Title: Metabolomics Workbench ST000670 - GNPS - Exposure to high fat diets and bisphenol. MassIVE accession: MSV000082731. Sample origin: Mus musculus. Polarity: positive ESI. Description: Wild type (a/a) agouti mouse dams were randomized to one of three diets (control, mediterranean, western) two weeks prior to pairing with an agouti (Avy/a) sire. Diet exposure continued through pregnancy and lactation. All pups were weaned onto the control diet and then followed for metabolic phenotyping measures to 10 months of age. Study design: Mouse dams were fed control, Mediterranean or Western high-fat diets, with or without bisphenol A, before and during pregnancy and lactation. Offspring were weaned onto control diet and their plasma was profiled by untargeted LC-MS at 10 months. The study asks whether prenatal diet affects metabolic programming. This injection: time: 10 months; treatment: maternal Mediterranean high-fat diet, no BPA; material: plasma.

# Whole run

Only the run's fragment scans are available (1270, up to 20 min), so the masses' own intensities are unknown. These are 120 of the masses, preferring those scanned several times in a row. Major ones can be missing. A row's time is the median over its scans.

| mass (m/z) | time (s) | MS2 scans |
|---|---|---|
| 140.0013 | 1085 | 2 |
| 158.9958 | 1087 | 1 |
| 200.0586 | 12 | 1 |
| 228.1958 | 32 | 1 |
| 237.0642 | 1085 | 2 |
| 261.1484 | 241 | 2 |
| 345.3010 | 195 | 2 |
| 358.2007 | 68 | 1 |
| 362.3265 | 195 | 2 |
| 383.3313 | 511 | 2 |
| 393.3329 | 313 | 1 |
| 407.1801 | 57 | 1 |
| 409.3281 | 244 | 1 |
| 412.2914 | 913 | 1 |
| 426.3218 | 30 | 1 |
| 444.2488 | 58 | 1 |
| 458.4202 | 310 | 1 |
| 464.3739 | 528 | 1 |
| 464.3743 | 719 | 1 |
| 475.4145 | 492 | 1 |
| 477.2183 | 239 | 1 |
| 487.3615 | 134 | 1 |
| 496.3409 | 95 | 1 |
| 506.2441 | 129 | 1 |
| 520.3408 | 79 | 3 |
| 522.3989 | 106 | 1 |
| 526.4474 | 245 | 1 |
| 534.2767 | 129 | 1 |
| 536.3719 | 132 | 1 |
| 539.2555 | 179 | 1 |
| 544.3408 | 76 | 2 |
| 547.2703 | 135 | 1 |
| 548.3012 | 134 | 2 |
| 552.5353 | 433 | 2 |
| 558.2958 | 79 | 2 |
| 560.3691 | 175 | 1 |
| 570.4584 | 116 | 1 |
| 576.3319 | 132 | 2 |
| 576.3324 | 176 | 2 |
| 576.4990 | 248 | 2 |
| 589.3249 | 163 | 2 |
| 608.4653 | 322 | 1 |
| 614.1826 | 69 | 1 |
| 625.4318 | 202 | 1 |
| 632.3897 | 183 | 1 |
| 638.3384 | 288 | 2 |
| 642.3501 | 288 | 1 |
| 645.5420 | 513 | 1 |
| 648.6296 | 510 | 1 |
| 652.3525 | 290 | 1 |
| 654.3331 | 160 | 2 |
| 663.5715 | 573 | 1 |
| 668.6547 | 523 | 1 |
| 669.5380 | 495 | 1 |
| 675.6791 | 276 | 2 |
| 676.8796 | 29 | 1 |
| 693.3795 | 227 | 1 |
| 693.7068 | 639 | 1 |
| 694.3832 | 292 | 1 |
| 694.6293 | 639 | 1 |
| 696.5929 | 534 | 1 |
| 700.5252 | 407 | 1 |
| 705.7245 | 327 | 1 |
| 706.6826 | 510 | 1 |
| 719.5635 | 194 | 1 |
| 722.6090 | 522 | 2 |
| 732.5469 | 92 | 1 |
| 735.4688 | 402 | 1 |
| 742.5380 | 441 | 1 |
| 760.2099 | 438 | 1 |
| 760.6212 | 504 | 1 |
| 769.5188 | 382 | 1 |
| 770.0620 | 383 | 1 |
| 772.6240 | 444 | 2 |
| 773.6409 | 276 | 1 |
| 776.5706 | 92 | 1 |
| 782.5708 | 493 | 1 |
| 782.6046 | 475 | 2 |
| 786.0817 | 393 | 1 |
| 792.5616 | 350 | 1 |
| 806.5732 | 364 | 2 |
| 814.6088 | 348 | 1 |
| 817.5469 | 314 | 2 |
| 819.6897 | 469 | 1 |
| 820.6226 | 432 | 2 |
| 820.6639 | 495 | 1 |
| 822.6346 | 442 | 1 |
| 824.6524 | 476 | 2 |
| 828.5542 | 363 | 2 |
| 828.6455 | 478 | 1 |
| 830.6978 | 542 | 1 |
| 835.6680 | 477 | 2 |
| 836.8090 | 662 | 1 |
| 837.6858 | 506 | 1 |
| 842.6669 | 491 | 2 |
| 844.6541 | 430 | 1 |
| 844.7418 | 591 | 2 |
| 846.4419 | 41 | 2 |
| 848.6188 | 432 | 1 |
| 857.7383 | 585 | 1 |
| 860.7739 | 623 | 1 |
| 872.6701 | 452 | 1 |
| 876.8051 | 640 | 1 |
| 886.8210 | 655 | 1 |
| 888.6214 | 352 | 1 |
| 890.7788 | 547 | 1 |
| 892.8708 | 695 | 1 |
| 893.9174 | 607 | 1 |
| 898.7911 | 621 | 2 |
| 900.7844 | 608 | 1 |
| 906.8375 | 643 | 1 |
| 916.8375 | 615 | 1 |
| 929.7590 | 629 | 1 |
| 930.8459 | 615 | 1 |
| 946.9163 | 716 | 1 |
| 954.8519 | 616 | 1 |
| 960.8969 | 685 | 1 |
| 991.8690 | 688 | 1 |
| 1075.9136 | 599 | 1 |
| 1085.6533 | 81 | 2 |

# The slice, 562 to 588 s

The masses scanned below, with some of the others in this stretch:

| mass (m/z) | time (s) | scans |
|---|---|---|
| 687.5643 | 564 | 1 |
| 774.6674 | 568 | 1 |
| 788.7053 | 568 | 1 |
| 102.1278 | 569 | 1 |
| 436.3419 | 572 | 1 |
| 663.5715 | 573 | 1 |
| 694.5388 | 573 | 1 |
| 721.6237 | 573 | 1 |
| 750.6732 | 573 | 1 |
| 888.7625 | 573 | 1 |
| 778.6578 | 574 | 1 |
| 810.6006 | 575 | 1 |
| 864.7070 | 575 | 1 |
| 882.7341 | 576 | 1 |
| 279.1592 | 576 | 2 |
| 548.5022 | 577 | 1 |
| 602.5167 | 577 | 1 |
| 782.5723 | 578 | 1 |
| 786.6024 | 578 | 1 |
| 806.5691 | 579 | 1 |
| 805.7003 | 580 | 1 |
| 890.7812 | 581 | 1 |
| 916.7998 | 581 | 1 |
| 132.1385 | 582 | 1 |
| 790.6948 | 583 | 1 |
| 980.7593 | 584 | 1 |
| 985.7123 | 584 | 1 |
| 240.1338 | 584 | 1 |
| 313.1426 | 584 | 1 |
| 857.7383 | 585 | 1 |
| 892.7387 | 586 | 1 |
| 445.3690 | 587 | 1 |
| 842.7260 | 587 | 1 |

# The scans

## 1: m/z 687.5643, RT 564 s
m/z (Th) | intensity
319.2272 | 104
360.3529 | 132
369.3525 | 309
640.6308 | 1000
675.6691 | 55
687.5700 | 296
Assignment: Best ion formula, uncertain: C45H76NaO3+. Some main peaks are unassigned, so the spectrum may be mixed.

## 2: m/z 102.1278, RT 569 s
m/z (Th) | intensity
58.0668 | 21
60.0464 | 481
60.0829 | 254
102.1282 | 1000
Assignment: Best ion formula, uncertain: C6H16N+.

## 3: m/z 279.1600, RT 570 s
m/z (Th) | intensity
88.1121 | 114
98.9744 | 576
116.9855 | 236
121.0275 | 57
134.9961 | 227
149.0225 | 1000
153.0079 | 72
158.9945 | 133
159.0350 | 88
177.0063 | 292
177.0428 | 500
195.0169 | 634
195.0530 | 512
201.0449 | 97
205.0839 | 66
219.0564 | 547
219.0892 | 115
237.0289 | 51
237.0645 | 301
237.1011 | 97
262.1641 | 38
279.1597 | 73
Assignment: C16H23O4+; most likely C16H22O4 as [M+H]+. No structure assigned. Some main peaks are unassigned, so the spectrum may be mixed.

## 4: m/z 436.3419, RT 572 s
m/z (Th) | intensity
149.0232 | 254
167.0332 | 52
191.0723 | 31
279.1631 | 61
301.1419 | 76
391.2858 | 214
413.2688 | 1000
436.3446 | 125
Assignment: The ion is C26H46NO4+. This scan alone may not settle the call. Some main peaks are unassigned, so the spectrum may be mixed.

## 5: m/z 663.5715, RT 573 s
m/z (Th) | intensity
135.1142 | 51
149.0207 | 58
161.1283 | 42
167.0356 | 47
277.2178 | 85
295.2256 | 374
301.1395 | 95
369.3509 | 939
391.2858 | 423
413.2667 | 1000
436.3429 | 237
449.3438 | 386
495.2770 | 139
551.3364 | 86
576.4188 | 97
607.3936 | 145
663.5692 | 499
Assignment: The ion is C45H75O3+. This scan alone may not settle the call.

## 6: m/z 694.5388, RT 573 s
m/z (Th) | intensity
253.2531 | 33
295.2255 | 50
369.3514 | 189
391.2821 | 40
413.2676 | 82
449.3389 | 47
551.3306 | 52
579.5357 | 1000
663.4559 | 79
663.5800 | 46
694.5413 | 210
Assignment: The ion is C37H77NO8P+.

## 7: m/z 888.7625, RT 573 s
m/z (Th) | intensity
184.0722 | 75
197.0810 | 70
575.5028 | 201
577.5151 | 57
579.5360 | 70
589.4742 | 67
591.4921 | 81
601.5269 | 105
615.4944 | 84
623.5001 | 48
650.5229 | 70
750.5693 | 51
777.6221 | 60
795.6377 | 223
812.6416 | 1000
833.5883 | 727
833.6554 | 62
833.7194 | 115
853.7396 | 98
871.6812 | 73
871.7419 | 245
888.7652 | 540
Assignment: Best ion formula, uncertain: C55H102NO7+. This scan alone may not settle the call.

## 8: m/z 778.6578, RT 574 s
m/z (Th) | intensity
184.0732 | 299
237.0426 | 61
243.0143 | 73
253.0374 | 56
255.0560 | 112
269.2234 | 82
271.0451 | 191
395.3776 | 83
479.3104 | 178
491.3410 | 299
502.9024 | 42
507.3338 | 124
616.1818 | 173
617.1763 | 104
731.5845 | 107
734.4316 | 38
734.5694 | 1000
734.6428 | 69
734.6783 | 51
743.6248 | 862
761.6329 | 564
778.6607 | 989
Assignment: Losses from the precursor: NH3 to 761.6329, H2O + NH3 to 743.6248. No confident formula. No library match.

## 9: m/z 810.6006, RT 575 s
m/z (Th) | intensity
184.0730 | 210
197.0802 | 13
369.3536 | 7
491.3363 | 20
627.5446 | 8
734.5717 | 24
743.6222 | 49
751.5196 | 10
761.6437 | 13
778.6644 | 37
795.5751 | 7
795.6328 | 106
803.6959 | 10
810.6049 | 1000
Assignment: PC 38:4, C46H84NO8P, [M+H]+; phosphatidylcholine by its class-specific fragments.
Peak assignments: 810.6049 precursor; 734.5717 C40H81NO8P+ (loss of C6H4); 197.0802 C10H13O4+; 184.0730 C5H15NO4P+

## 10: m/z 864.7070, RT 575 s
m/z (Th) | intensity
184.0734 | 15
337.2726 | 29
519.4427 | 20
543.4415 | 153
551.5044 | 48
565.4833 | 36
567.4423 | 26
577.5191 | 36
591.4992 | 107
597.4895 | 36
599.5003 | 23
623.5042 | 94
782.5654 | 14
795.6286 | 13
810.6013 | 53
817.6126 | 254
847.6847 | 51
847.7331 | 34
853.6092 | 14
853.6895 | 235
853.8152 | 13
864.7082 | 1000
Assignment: Level 3: TG 52:8 | C55H90O6 | [M+NH4]+.
Peak assignments: 864.7082 precursor; 847.6847 C55H91O6+ (loss of NH3); 623.5042 C41H67O4+; 599.5003 C39H67O4+; 597.4895 C39H65O4+; 591.4992 C37H67O5+; 577.5191 C37H69O4+; 567.4423 C37H59O4+; 565.4833 C35H65O5+; 551.5044 C35H67O4+; 543.4415 C35H59O4+; 519.4427 C33H59O4+; 337.2726 C21H37O3+

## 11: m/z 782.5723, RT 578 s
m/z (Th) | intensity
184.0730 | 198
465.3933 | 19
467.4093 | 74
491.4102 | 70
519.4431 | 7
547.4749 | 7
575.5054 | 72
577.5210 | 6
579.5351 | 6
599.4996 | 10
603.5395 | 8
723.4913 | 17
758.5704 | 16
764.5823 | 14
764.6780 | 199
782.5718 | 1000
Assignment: Best ion formula, uncertain: C44H81NO8P+. Estimated probability 0.89. Class: Glycerophospholipids.
Peak assignments: 782.5718 precursor; 723.4913 C41H72O8P+ (loss of C3H9N); 575.5054 C37H67O4+; 491.4102 C31H55O4+; 467.4093 C29H55O4+; 465.3933 C29H53O4+; 184.0730 C5H15NO4P+

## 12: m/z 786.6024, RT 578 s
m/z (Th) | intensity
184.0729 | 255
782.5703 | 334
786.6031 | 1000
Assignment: Fragments are those of a phosphatidylcholine. Mass fits PC 36:2, C44H84NO8P, as [M+H]+. Only the total of carbons and double bonds is known.
Peak assignments: 786.6031 precursor; 184.0729 C5H15NO4P+

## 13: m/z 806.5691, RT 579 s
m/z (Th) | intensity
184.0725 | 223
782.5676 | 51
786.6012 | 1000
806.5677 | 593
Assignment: The ion is C44H82NNaO8P+. This ion alone may not settle the call. Some main peaks are unassigned, so the spectrum may be mixed.

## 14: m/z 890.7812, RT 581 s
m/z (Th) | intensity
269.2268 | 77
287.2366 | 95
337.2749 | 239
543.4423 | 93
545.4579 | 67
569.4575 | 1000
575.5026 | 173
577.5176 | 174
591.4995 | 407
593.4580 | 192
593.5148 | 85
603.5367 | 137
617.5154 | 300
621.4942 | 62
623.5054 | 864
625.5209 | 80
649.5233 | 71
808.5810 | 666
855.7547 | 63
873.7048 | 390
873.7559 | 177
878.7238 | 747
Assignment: Best ion formula, uncertain: C55H104NO7+.

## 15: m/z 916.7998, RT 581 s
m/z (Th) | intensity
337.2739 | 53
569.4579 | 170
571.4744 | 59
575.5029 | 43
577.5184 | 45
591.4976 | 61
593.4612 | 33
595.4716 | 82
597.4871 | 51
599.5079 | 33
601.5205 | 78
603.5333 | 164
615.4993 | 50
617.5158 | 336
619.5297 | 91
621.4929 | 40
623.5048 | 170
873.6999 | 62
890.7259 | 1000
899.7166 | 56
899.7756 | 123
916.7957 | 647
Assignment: Best ion formula, uncertain: C57H106NO7+.

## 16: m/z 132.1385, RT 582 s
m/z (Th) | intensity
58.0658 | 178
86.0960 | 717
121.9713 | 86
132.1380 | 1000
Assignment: The ion is C7H18NO+. Estimated probability 0.99.
Peak assignments: 132.1380 precursor; 86.0960 C5H12N+ (loss of C2H6O); 58.0658 C3H8N+ (loss of C4H10O)

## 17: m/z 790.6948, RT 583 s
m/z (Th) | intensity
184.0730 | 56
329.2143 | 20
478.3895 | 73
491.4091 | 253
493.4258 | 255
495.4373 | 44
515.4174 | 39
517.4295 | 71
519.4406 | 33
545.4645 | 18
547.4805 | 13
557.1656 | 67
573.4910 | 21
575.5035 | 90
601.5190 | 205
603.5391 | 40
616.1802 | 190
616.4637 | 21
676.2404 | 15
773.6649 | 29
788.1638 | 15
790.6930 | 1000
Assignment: The ion is C49H92NO6+. Estimated probability 0.97. Class: Glycerolipids.
Peak assignments: 790.6930 precursor; 773.6649 C49H89O6+ (loss of NH3); 603.5391 C39H71O4+; 601.5190 C39H69O4+; 575.5035 C37H67O4+; 573.4910 C37H65O4+; 519.4406 C33H59O4+; 517.4295 C33H57O4+; 493.4258 C31H57O4+; 491.4091 C31H55O4+; 478.3895 C29H52NO4+

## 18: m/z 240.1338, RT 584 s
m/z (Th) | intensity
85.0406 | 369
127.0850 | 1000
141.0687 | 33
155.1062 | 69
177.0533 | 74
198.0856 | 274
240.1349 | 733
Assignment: Losses from the precursor: C3H6 to 198.0856. By mass alone: 85.0406 C3H5N2O+. No confident formula. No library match.

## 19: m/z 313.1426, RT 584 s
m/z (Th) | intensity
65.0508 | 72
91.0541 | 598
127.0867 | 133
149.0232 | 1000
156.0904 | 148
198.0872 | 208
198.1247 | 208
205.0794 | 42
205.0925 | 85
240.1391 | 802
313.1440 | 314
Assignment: [M+H]+ of C19H20O4; a weak lead is Benzyl butyl phthalate, CCCCOC(=O)c1ccccc1C(=O)OCc1ccccc1 or something close to it. Estimated probability 0.62. Class: Benzene and substituted derivatives.
Peak assignments: 313.1440 precursor; 149.0232 C8H5O3+; 91.0541 C7H7+

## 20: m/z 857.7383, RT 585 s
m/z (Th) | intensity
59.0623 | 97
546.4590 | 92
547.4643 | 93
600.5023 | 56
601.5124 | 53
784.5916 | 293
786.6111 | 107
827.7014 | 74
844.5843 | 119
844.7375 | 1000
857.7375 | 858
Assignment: Best ion formula, uncertain: C53H97N2O6+. This ion alone may not settle the call. Some main peaks are unassigned, so the spectrum may be mixed.

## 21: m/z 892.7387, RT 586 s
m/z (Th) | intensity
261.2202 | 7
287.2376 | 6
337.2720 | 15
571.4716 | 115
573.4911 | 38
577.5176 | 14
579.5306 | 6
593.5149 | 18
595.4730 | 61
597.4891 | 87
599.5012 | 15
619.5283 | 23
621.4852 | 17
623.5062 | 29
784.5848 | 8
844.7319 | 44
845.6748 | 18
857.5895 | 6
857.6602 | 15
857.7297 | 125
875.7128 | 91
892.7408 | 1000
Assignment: The ion is C57H98NO6+. Estimated probability 0.95. Class: Glycerolipids.
Peak assignments: 892.7408 precursor; 875.7128 C57H95O6+ (loss of NH3); 857.7297 C57H95NO4+•; 623.5062 C41H67O4+; 621.4852 C41H65O4+; 619.5283 C39H71O5+; 599.5012 C39H67O4+; 597.4891 C39H65O4+; 595.4730 C39H63O4+; 593.5149 C37H69O5+; 577.5176 C37H69O4+; 571.4716 C37H63O4+; 337.2720 C21H37O3+; 287.2376 C20H31O+; 261.2202 C18H29O+

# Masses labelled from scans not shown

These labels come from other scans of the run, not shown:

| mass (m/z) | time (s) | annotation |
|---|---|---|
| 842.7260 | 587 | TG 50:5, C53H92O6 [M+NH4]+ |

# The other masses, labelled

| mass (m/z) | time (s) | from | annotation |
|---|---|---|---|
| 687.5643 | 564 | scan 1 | tentatively C45H76NaO3+ (the spectrum may be mixed) |
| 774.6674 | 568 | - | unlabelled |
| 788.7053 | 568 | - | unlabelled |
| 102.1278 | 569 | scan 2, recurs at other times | tentatively C6H16N+ (perhaps background, or a peak's tail) |
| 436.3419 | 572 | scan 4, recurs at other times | probably C26H46NO4+ (the spectrum may be mixed) (perhaps background, or a peak's tail) |
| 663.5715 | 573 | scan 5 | probably C45H75O3+ |
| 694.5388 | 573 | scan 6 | probably C37H77NO8P+ |
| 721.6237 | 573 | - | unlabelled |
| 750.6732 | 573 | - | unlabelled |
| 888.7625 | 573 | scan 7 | tentatively C55H102NO7+ |
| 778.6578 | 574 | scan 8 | unlabelled |
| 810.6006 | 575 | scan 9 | PC 38:4, C46H84NO8P [M+H]+ |
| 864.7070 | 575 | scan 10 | TG 52:8, C55H90O6 [M+NH4]+ |
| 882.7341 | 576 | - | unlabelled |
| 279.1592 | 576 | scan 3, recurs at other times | probably C16H22O4 [M+H]+ (the spectrum may be mixed) (perhaps background, or a peak's tail) |
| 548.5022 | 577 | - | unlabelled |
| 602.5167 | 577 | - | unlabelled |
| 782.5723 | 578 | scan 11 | tentatively C44H81NO8P+ |
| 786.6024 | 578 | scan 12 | PC 36:2, C44H84NO8P [M+H]+ |
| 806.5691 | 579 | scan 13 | probably C44H82NNaO8P+ (the spectrum may be mixed) |
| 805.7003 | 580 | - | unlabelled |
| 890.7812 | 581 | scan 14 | tentatively C55H104NO7+ |
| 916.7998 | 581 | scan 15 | tentatively C57H106NO7+ |
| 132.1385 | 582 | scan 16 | C7H18NO+ |
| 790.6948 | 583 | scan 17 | C49H92NO6+ |
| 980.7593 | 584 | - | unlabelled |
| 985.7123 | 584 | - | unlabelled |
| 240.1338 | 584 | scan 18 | unlabelled |
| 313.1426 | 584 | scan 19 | tentatively Benzyl butyl phthalate or an isomer, C19H20O4 [M+H]+, usually a lab contaminant |
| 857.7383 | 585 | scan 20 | tentatively C53H97N2O6+ (the spectrum may be mixed) |
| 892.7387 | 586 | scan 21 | C57H98NO6+ |
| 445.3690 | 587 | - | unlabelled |